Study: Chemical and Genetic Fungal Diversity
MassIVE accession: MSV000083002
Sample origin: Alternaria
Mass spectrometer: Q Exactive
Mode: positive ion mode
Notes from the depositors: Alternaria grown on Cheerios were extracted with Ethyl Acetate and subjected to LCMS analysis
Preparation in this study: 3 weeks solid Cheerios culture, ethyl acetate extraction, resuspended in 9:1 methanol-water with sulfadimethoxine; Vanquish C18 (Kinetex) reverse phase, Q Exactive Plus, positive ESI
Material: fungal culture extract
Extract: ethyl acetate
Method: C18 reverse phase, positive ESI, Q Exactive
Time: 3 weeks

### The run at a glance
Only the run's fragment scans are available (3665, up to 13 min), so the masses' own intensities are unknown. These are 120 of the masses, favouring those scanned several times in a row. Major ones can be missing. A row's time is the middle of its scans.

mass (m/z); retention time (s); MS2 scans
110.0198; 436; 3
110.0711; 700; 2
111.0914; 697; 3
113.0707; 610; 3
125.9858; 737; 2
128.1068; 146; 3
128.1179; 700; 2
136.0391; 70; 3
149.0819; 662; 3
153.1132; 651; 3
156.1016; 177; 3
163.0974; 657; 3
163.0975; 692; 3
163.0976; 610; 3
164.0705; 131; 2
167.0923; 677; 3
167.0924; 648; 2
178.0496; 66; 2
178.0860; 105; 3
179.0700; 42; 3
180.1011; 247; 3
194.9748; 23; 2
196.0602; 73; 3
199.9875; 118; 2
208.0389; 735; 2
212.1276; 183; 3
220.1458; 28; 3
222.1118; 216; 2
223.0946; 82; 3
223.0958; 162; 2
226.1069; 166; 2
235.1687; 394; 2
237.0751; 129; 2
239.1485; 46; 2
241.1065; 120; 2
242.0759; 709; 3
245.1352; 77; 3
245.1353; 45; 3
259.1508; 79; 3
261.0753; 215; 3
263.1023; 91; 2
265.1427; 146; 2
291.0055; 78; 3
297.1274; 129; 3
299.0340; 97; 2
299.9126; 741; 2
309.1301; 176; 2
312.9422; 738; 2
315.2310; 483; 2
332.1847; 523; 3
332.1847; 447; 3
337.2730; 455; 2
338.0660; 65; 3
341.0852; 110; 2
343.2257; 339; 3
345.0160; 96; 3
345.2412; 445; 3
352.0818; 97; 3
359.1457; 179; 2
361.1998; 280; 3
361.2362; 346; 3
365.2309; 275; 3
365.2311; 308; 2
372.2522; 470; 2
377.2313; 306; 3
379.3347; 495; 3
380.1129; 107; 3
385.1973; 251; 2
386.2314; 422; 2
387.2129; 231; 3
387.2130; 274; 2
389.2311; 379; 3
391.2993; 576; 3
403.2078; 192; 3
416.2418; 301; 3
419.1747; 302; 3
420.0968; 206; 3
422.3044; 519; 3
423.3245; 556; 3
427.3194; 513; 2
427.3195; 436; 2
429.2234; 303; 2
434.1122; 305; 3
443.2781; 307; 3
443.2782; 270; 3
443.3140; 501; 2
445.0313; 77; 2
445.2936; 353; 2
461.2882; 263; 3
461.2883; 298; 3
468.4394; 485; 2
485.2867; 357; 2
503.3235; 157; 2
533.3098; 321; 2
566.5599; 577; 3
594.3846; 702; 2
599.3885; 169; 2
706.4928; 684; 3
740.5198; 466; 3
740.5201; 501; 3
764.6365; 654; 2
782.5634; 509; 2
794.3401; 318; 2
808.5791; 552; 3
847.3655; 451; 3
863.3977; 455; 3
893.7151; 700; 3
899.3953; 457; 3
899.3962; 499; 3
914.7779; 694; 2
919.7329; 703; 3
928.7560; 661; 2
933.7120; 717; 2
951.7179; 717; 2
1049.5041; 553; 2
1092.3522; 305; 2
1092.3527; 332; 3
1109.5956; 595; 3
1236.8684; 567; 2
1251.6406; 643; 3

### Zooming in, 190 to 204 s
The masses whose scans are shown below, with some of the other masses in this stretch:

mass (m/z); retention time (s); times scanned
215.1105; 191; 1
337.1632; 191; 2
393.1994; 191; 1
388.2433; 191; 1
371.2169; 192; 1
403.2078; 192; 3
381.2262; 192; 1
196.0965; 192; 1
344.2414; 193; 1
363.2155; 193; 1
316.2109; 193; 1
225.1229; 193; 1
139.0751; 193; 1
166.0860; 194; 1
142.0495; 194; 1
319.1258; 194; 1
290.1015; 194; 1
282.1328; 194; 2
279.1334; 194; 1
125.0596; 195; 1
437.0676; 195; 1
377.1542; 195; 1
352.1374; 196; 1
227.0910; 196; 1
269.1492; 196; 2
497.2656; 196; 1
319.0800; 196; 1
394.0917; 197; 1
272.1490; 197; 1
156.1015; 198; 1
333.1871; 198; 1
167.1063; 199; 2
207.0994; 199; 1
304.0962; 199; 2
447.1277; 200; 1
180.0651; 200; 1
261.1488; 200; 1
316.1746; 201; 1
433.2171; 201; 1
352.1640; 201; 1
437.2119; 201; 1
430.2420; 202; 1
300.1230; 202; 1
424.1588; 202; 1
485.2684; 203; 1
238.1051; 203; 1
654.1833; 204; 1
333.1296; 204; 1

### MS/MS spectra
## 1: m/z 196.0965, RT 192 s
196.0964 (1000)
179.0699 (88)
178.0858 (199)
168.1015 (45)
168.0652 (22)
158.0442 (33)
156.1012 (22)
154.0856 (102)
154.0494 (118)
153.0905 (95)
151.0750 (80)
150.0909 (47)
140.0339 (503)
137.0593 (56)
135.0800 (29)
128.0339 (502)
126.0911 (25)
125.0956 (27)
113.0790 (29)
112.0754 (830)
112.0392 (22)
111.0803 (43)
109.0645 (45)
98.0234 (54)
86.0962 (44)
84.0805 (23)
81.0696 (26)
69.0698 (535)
The ion is C10H14NO3+. Estimated probability 0.99.
Peak assignments: 196.0964 precursor; 179.0699 C10H11O3+ loss of NH3; 178.0858 C10H12NO2+ loss of H2O; 168.1015 C9H14NO2+ loss of CO; 154.0856 C8H12NO2+ loss of C2H2O; 154.0494 C7H8NO3+ loss of C3H6; 153.0905 C9H13O2+ loss of HNCO; 151.0750 C9H11O2+ loss of CH3NO; 150.0909 C9H12NO+ loss of CH2O2; 140.0339 C6H6NO3+ loss of C4H8; 137.0593 C8H9O2+ loss of C2H5NO; 128.0339 C5H6NO3+ loss of C5H8; 112.0754 C6H10NO+ loss of C4H4O2; 111.0803 C7H11O+ loss of C3H3NO2; 109.0645 C7H9O+ loss of C3H5NO2; 98.0234 C4H4NO2+ loss of C6H10O; 69.0698 C5H9+ loss of C5H5NO3

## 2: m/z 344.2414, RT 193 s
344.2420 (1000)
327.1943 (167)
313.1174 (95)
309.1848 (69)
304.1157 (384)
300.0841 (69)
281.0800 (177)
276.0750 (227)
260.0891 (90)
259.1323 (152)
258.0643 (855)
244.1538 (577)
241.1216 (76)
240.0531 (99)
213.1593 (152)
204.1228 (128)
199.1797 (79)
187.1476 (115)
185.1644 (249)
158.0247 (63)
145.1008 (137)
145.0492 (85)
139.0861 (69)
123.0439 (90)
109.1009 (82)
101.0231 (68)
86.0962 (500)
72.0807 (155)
Best ion formula, uncertain: C18H34NO5+. A better scan would help confirm this.

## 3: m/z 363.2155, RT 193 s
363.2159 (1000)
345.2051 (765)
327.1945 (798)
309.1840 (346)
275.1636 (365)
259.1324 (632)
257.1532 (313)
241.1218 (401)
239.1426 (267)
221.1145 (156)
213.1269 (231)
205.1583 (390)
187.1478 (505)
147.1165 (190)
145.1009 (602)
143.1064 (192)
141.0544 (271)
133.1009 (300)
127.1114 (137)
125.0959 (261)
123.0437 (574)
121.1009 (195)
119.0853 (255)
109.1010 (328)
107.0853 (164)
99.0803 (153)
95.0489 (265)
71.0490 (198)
The ion is C21H31O5+. Estimated probability 1.00.
Peak assignments: 363.2159 precursor; 345.2051 C21H29O4+ loss of H2O; 327.1945 C21H27O3+ loss of 2 H2O; 309.1840 C21H25O2+ loss of 3 H2O; 275.1636 C17H23O3+ loss of C4H8O2; 259.1324 C16H19O3+ loss of C5H12O2; 257.1532 C17H21O2+ loss of C4H10O3; 213.1269 C15H17O+ loss of C6H14O4; 205.1583 C14H21O+ loss of C7H10O4; 187.1478 C14H19+ loss of C7H12O5; 147.1165 C11H15+; 145.1009 C11H13+; 143.1064 C8H15O2+; 141.0544 C7H9O3+; 133.1009 C10H13+; 127.1114 C8H15O+; 125.0959 C8H13O+; 123.0437 C7H7O2+; 121.1009 C9H13+; 119.0853 C9H11+; 109.1010 C8H13+; 107.0853 C8H11+; 99.0803 C6H11O+; 95.0489 C6H7O+; 71.0490 C4H7O+

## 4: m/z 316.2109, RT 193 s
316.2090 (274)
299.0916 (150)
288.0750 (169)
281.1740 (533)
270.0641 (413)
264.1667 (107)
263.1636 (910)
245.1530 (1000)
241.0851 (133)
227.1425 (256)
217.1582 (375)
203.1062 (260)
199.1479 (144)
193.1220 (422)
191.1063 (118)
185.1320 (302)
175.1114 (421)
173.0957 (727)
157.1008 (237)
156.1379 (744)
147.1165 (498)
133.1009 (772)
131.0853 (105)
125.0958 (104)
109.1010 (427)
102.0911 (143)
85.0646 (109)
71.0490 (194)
The ion is C16H30NO5+. Estimated probability 0.98.
Peak assignments: 316.2090 precursor; 281.1740 C16H25O4+ loss of H2O + NH3; 263.1636 C16H23O3+ loss of 2 H2O + NH3; 245.1530 C16H21O2+; 227.1425 C16H19O+; 217.1582 C15H21O+; 203.1062 C13H15O2+; 199.1479 C15H19+; 185.1320 C14H17+; 173.0957 C12H13O+; 157.1008 C12H13+; 156.1379 C9H18NO+ loss of C7H12O4; 147.1165 C11H15+; 133.1009 C10H13+; 131.0853 C10H11+; 125.0958 C8H13O+ loss of C8H17NO4; 109.1010 C8H13+; 85.0646 C5H9O+; 71.0490 C4H7O+

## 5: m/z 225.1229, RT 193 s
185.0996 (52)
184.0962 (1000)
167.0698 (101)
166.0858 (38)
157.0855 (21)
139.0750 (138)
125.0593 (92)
Best ion formula, uncertain: C11H17N2O3+. Estimated probability 0.51.
Peak assignments: 184.0962 C9H14NO3+ loss of C2H3N; 167.0698 C9H11O3+ loss of C2H6N2; 139.0750 C8H11O2+ loss of C3H6N2O; 125.0593 C7H9O2+ loss of C4H8N2O

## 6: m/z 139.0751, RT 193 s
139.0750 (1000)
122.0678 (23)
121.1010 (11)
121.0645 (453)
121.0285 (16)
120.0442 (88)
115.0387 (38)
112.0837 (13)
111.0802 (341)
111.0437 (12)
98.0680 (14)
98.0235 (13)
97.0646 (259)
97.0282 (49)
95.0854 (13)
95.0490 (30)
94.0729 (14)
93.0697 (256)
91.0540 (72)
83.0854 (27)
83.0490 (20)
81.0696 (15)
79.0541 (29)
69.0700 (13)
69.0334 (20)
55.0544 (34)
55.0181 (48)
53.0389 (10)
The ion is C8H11O2+. Estimated probability 1.00.
Peak assignments: 139.0750 precursor; 121.0645 C8H9O+ loss of H2O; 111.0802 C7H11O+ loss of CO; 97.0646 C6H9O+ loss of C2H2O; 97.0282 C5H5O2+ loss of C3H6; 95.0490 C6H7O+ loss of C2H4O; 93.0697 C7H9+ loss of CH2O2; 91.0540 C7H7+ loss of CH4O2; 83.0854 C6H11+ loss of C2O2; 83.0490 C5H7O+ loss of C3H4O; 79.0541 C6H7+ loss of C2H4O2; 69.0334 C4H5O+ loss of C4H6O; 55.0544 C4H7+ loss of C4H4O2; 55.0181 C3H3O+ loss of C5H8O

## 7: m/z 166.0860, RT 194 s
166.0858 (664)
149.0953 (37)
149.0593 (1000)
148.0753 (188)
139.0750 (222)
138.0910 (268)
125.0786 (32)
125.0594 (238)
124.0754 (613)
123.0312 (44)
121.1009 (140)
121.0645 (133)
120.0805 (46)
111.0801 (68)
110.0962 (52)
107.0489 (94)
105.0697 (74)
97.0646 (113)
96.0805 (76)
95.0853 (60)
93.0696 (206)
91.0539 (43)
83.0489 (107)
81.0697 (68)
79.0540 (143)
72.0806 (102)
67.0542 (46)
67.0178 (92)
The ion is C9H12NO2+. Estimated probability 0.98.
Peak assignments: 166.0858 precursor; 149.0593 C9H9O2+ loss of NH3; 148.0753 C9H10NO+ loss of H2O; 139.0750 C8H11O2+ loss of HCN; 138.0910 C8H12NO+ loss of CO; 125.0594 C7H9O2+ loss of C2H3N; 124.0754 C7H10NO+ loss of C2H2O; 121.0645 C8H9O+ loss of CH3NO; 120.0805 C8H10N+ loss of CH2O2; 111.0801 C7H11O+ loss of C2HNO; 110.0962 C7H12N+ loss of C2O2; 107.0489 C7H7O+ loss of C2H5NO; 105.0697 C8H9+ loss of CH3NO2; 97.0646 C6H9O+ loss of C3H3NO; 96.0805 C6H10N+ loss of C3H2O2; 95.0853 C7H11+ loss of C2HNO2; 93.0696 C7H9+ loss of C2H3NO2; 91.0539 C7H7+ loss of C2H5NO2; 83.0489 C5H7O+ loss of C4H5NO; 81.0697 C6H9+ loss of C3H3NO2; 79.0540 C6H7+ loss of C3H5NO2; 67.0542 C5H7+ loss of C4H5NO2; 67.0178 C4H3O+ loss of C5H9NO

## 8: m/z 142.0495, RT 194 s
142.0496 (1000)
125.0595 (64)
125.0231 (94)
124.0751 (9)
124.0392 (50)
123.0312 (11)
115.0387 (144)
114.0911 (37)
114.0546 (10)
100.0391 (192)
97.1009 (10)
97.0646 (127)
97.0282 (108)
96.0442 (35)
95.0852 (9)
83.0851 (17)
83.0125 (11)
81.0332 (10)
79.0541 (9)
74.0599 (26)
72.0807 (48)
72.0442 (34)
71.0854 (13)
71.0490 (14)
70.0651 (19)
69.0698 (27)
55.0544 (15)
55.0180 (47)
The ion is C6H8NO3+. Estimated probability 0.99.
Peak assignments: 142.0496 precursor; 125.0231 C6H5O3+ loss of NH3; 124.0392 C6H6NO2+ loss of H2O; 115.0387 C5H7O3+ loss of HCN; 114.0546 C5H8NO2+ loss of CO; 100.0391 C4H6NO2+ loss of C2H2O; 97.0282 C5H5O2+ loss of CH3NO; 96.0442 C5H6NO+ loss of CH2O2; 83.0125 C4H3O2+ loss of C2H5NO; 81.0332 C5H5O+ loss of CH3NO2; 72.0442 C3H6NO+ loss of C3H2O2; 71.0490 C4H7O+ loss of C2HNO2; 70.0651 C4H8N+ loss of C2O3; 55.0544 C4H7+ loss of C2HNO3; 55.0180 C3H3O+ loss of C3H5NO2

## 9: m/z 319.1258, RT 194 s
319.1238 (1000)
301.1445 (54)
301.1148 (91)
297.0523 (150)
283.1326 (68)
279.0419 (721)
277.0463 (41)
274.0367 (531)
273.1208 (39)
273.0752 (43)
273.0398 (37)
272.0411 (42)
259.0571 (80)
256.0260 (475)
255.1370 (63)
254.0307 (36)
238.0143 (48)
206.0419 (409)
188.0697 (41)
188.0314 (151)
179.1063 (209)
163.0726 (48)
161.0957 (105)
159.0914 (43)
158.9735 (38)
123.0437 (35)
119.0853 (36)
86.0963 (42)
C14H20N2NaO5+; most likely C14H20N2O5 as [M+Na]+. No structure assigned.

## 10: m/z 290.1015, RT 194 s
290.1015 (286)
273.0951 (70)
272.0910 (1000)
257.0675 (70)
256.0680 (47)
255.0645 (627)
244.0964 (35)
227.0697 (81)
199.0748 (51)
The ion is C15H16NO5+. Estimated probability 1.00.
Peak assignments: 290.1015 precursor; 272.0910 C15H14NO4+ loss of H2O; 255.0645 C15H11O4+ loss of H2O + NH3; 227.0697 C14H11O3+ loss of CH5NO2; 199.0748 C13H11O2+ loss of C2H5NO3

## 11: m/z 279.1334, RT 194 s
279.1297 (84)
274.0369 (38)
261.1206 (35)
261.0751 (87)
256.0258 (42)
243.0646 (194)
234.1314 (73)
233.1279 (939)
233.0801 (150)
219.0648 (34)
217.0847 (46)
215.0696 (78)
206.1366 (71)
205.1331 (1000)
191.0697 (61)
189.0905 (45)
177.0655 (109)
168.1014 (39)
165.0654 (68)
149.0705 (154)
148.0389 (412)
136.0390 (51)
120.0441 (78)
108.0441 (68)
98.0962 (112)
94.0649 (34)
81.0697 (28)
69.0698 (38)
Best ion formula, uncertain: C14H19N2O4+. Estimated probability 0.69.
Peak assignments: 233.1279 C13H17N2O2+ loss of CH2O2; 233.0801 C13H13O4+ loss of CH6N2; 217.0847 C13H13O3+ loss of CH6N2O; 215.0696 C13H11O3+; 205.1331 C12H17N2O+ loss of C2H2O3; 191.0697 C11H11O3+ loss of C3H8N2O; 189.0905 C12H13O2+ loss of C2H6N2O2; 177.0655 C9H9N2O2+ loss of C5H10O2; 165.0654 C8H9N2O2+ loss of C6H10O2; 149.0705 C8H9N2O+ loss of C6H10O3; 148.0389 C8H6NO2+ loss of C6H13NO2; 136.0390 C7H6NO2+ loss of C7H13NO2; 120.0441 C7H6NO+ loss of C7H13NO3; 108.0441 C6H6NO+ loss of C8H13NO3; 98.0962 C6H12N+ loss of C8H7NO4

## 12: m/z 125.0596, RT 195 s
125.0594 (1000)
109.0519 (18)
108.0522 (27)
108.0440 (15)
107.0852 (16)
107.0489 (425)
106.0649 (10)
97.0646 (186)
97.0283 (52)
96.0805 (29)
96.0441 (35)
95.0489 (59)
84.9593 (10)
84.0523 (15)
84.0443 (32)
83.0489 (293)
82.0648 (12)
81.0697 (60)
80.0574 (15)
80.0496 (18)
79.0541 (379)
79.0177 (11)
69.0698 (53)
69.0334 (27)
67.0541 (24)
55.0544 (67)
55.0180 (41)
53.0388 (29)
The ion is C7H9O2+. Estimated probability 1.00.
Peak assignments: 125.0594 precursor; 107.0489 C7H7O+ loss of H2O; 97.0646 C6H9O+ loss of CO; 97.0283 C5H5O2+ loss of C2H4; 95.0489 C6H7O+ loss of CH2O; 83.0489 C5H7O+ loss of C2H2O; 81.0697 C6H9+ loss of CO2; 79.0541 C6H7+ loss of CH2O2; 69.0698 C5H9+ loss of C2O2; 69.0334 C4H5O+ loss of C3H4O; 67.0541 C5H7+ loss of C2H2O2; 55.0544 C4H7+ loss of C3H2O2; 55.0180 C3H3O+ loss of C4H6O; 53.0388 C4H5+ loss of C3H4O2

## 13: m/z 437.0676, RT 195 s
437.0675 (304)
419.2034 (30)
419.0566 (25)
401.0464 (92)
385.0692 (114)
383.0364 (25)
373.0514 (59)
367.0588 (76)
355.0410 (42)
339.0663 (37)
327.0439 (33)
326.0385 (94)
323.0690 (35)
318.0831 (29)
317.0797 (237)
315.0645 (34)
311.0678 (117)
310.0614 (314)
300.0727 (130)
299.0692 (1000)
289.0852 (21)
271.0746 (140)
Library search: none. Ranked ion formulas (unconfirmed): C15H21N2O9S2+, score 0.22.

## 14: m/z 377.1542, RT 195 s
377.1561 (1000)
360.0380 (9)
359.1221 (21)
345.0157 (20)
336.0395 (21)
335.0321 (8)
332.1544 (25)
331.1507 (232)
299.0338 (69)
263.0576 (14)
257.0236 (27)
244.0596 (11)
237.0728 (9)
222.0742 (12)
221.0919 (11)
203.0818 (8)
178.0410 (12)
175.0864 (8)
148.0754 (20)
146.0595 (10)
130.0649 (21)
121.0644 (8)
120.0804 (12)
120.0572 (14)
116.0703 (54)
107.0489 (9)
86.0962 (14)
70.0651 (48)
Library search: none. No formula scored well. Low-mass fragments fit 130.0649 C9H8N+, 120.0804 C8H10N+, 116.0703 C5H10NO2+, 86.0962 C5H12N+, 70.0651 C4H8N+. Often a marker: 70.0651 (proline immonium); isomers are possible.

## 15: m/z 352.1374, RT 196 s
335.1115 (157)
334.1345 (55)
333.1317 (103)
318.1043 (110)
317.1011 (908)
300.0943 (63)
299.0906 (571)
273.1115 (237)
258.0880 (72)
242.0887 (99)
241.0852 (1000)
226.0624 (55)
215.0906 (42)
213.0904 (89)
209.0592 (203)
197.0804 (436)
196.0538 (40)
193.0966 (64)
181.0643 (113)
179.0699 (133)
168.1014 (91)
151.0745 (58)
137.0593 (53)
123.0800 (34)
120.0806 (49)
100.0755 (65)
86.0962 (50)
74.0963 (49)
C17H22NO7+; most likely C17H18O7 as [M+NH4]+. No structure assigned. Estimated probability 0.90.
Peak assignments: 335.1115 C17H19O7+ loss of NH3; 317.1011 C17H17O6+ loss of H2O + NH3; 299.0906 C17H15O5+ loss of 2 H2O + NH3; 273.1115 C16H17O4+ loss of CH5NO3; 241.0852 C15H13O3+; 215.0906 C10H15O5+ loss of C7H7NO2; 213.0904 C14H13O2+ loss of C3H9NO5; 209.0592 C14H9O2+; 197.0804 C10H13O4+ loss of C7H9NO3; 181.0643 C13H9O+; 179.0699 C10H11O3+ loss of C7H11NO4; 168.1014 C9H14NO2+ loss of C8H8O5; 151.0745 C9H11O2+; 137.0593 C8H9O2+

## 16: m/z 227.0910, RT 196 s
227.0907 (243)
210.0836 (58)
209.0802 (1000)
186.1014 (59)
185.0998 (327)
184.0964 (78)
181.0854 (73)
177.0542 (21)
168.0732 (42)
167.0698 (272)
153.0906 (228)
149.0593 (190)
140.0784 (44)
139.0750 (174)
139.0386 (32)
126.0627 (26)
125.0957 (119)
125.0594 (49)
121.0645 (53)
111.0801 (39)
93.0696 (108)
C11H15O5+; most likely C11H14O5 as [M+H]+. No structure assigned. Estimated probability 0.95. Likely class: Pyrans.
Peak assignments: 227.0907 precursor; 209.0802 C11H13O4+ loss of H2O; 181.0854 C10H13O3+ loss of CH2O2; 167.0698 C9H11O3+ loss of C2H4O2; 153.0906 C9H13O2+ loss of C2H2O3; 149.0593 C9H9O2+ loss of C2H6O3; 139.0750 C8H11O2+ loss of C3H4O3; 125.0957 C8H13O+ loss of C3H2O4; 125.0594 C7H9O2+ loss of C4H6O3; 121.0645 C8H9O+ loss of C3H6O4; 93.0696 C7H9+ loss of C4H6O5

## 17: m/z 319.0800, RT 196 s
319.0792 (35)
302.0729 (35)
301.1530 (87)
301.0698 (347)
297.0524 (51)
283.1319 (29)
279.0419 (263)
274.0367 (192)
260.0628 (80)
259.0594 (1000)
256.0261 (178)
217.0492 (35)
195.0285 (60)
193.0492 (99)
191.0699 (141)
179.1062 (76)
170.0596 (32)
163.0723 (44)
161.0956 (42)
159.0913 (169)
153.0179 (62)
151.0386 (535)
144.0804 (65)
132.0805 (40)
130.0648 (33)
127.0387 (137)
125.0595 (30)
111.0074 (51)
The ion is C16H15O7+. Estimated probability 1.00.
Peak assignments: 319.0792 precursor; 301.0698 C16H13O6+ loss of H2O; 259.0594 C14H11O5+ loss of C2H4O2; 195.0285 C9H7O5+ loss of C7H8O2; 193.0492 C10H9O4+ loss of C6H6O3; 191.0699 C11H11O3+ loss of C5H4O4; 153.0179 C7H5O4+ loss of C9H10O3; 151.0386 C8H7O3+ loss of C8H8O4; 127.0387 C6H7O3+ loss of C10H8O4; 111.0074 C5H3O3+

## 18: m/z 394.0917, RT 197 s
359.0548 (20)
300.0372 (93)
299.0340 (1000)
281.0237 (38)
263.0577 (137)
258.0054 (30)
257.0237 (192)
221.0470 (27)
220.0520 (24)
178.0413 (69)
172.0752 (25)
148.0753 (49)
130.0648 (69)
C15H22Cl2N3O5+; most likely C15H18Cl2N2O5 as [M+NH4]+. No structure assigned. Estimated probability 0.82.
Possible structures for C15H18Cl2N2O5 [M+NH4]+ (probability): CC(=O)Nc1ccc(C(O)C(COC(C)=O)NC(=O)C(Cl)Cl)cc1 (in silico) (0.20); other (0.80)
Peak assignments: 299.0340 C13H13Cl2N2O2+; 263.0577 C13H12ClN2O2+; 257.0237 C11H11Cl2N2O+ loss of C4H11NO4; 178.0413 C10H9ClN+; 148.0753 C9H10NO+; 130.0648 C9H8N+

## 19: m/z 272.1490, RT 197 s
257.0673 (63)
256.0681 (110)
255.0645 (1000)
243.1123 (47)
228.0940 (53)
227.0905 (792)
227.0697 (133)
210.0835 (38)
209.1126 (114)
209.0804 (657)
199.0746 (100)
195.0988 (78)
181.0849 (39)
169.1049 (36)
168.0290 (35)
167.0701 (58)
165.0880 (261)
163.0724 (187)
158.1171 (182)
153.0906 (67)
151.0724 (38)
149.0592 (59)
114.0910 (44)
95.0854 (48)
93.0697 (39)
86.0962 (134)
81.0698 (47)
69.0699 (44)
Best ion formula, uncertain: C13H22NO5+. A better scan would help confirm this.

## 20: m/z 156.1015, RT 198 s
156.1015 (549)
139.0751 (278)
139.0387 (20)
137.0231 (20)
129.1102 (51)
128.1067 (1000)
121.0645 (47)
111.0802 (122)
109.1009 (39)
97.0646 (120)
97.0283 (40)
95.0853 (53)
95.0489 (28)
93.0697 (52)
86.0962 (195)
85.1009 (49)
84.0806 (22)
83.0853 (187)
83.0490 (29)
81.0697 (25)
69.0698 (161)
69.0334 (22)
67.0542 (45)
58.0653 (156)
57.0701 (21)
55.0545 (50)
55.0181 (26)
[M+H]+ of C8H13NO2. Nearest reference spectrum Bemegride, CCC1(C)CC(=O)NC(=O)C1; the fit is partial, so an isomer is as likely.
Peak assignments: 156.1015 precursor; 139.0751 C8H11O2+ loss of NH3; 128.1067 C7H14NO+ loss of CO; 111.0802 C7H11O+ loss of CH3NO; 97.0646 C6H9O+ loss of C2H5NO; 93.0697 C7H9+ loss of CH5NO2; 86.0962 C5H12N+ loss of C3H2O2; 85.1009 C6H13+ loss of C2HNO2; 83.0853 C6H11+ loss of C2H3NO2; 69.0698 C5H9+ loss of C3H5NO2; 67.0542 C5H7+ loss of C3H7NO2; 57.0701 C4H9+ loss of C4H5NO2; 55.0545 C4H7+ loss of C4H7NO2; 55.0181 C3H3O+ loss of C5H11NO

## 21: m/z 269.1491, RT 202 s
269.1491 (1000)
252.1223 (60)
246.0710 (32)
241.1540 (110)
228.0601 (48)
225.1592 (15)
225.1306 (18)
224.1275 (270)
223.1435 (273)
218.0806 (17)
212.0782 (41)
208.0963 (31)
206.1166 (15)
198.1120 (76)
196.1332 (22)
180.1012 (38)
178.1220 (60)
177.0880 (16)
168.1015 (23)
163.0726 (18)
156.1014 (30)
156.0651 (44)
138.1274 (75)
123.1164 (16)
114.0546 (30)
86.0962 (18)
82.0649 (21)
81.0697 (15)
Best ion formula, uncertain: C13H21N2O4+. Estimated probability 0.77.
Peak assignments: 269.1491 precursor; 252.1223 C13H18NO4+ loss of NH3; 241.1540 C12H21N2O3+ loss of CO; 225.1592 C12H21N2O2+ loss of CO2; 224.1275 C12H18NO3+ loss of CH3NO; 223.1435 C12H19N2O2+ loss of CH2O2; 212.0782 C9H12N2O4+•; 208.0963 C11H14NO3+ loss of C2H7NO; 206.1166 C12H16NO2+ loss of CH5NO2; 198.1120 C10H16NO3+ loss of C3H5NO; 196.1332 C11H18NO2+ loss of C2H3NO2; 180.1012 C10H14NO2+ loss of C3H7NO2; 178.1220 C11H16NO+ loss of C2H5NO3; 168.1015 C9H14NO2+ loss of C4H7NO2; 156.1014 C8H14NO2+ loss of C5H7NO2; 156.0651 C7H10NO3+ loss of C6H11NO; 138.1274 C9H16N+ loss of C4H5NO4; 123.1164 C9H15+ loss of C4H6N2O4; 114.0546 C5H8NO2+ loss of C8H13NO2; 86.0962 C5H12N+ loss of C8H9NO4; 82.0649 C5H8N+ loss of C8H13NO4; 81.0697 C6H9+ loss of C7H12N2O4

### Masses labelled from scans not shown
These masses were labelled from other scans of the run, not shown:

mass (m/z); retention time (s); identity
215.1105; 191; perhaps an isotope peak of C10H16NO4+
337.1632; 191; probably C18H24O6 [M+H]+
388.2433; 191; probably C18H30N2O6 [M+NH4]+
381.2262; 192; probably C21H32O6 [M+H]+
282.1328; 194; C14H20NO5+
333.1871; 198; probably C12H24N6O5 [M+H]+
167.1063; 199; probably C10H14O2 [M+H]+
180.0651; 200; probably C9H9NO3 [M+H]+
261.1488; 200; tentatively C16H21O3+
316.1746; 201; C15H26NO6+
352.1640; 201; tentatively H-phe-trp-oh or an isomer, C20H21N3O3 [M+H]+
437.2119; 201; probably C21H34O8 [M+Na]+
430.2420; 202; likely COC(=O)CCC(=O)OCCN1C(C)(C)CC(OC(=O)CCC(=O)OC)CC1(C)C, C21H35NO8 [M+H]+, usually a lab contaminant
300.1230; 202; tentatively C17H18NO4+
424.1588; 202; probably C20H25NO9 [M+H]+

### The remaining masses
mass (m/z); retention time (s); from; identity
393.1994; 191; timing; probably [M+Na]+ of the molecule that gives 388.2433 (C18H30N2O6)
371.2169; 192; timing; probably [M+H]+ of the molecule that gives 388.2433 (C18H30N2O6)
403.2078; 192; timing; probably [M+Na]+ of the molecule that gives 381.2262 (C21H32O6)
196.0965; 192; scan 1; C10H14NO3+
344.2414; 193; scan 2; tentatively C18H34NO5+
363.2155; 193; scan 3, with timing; probably [M+H-H2O]+ of the molecule that gives 381.2262 (C21H32O6)
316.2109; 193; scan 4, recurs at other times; C16H30NO5+ (perhaps background, or a peak's tail)
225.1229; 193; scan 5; tentatively C11H17N2O3+
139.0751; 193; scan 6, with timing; probably [M+H-NH3]+ of the molecule that gives 156.1015 (tentatively Bemegride or an isomer)
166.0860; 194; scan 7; C9H12NO2+
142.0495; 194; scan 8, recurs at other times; C6H8NO3+ (perhaps background, or a peak's tail)
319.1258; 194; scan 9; probably C14H20N2O5 [M+Na]+
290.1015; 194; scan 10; C15H16NO5+
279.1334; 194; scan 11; tentatively C14H19N2O4+
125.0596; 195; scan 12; C7H9O2+
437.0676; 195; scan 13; unassigned
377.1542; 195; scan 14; unassigned
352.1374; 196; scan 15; probably C17H18O7 [M+NH4]+
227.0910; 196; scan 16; probably C11H14O5 [M+H]+
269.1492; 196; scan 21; tentatively C13H21N2O4+
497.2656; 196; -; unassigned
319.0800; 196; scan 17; C16H15O7+
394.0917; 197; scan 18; probably C15H18Cl2N2O5 [M+NH4]+
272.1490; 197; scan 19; tentatively C13H22NO5+
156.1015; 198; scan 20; tentatively Bemegride or an isomer, C8H13NO2 [M+H]+
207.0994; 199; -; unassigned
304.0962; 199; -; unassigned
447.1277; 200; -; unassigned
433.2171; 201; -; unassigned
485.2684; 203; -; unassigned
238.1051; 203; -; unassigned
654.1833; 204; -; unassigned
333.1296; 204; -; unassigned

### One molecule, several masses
- At 191 s, 3 masses probably come from one molecule, C18H30N2O6: 388.2433 [M+NH4]+, 371.2169 [M+H]+ and 393.1994 [M+Na]+.
- At 192 s, 3 masses probably come from one molecule, C21H32O6: 381.2262 [M+H]+, 403.2078 [M+Na]+ and 363.2155 [M+H-H2O]+.
- At 198 s, 2 masses probably come from one molecule, tentatively Bemegride or an isomer (C8H13NO2): 156.1015 [M+H]+ and 139.0751 [M+H-NH3]+.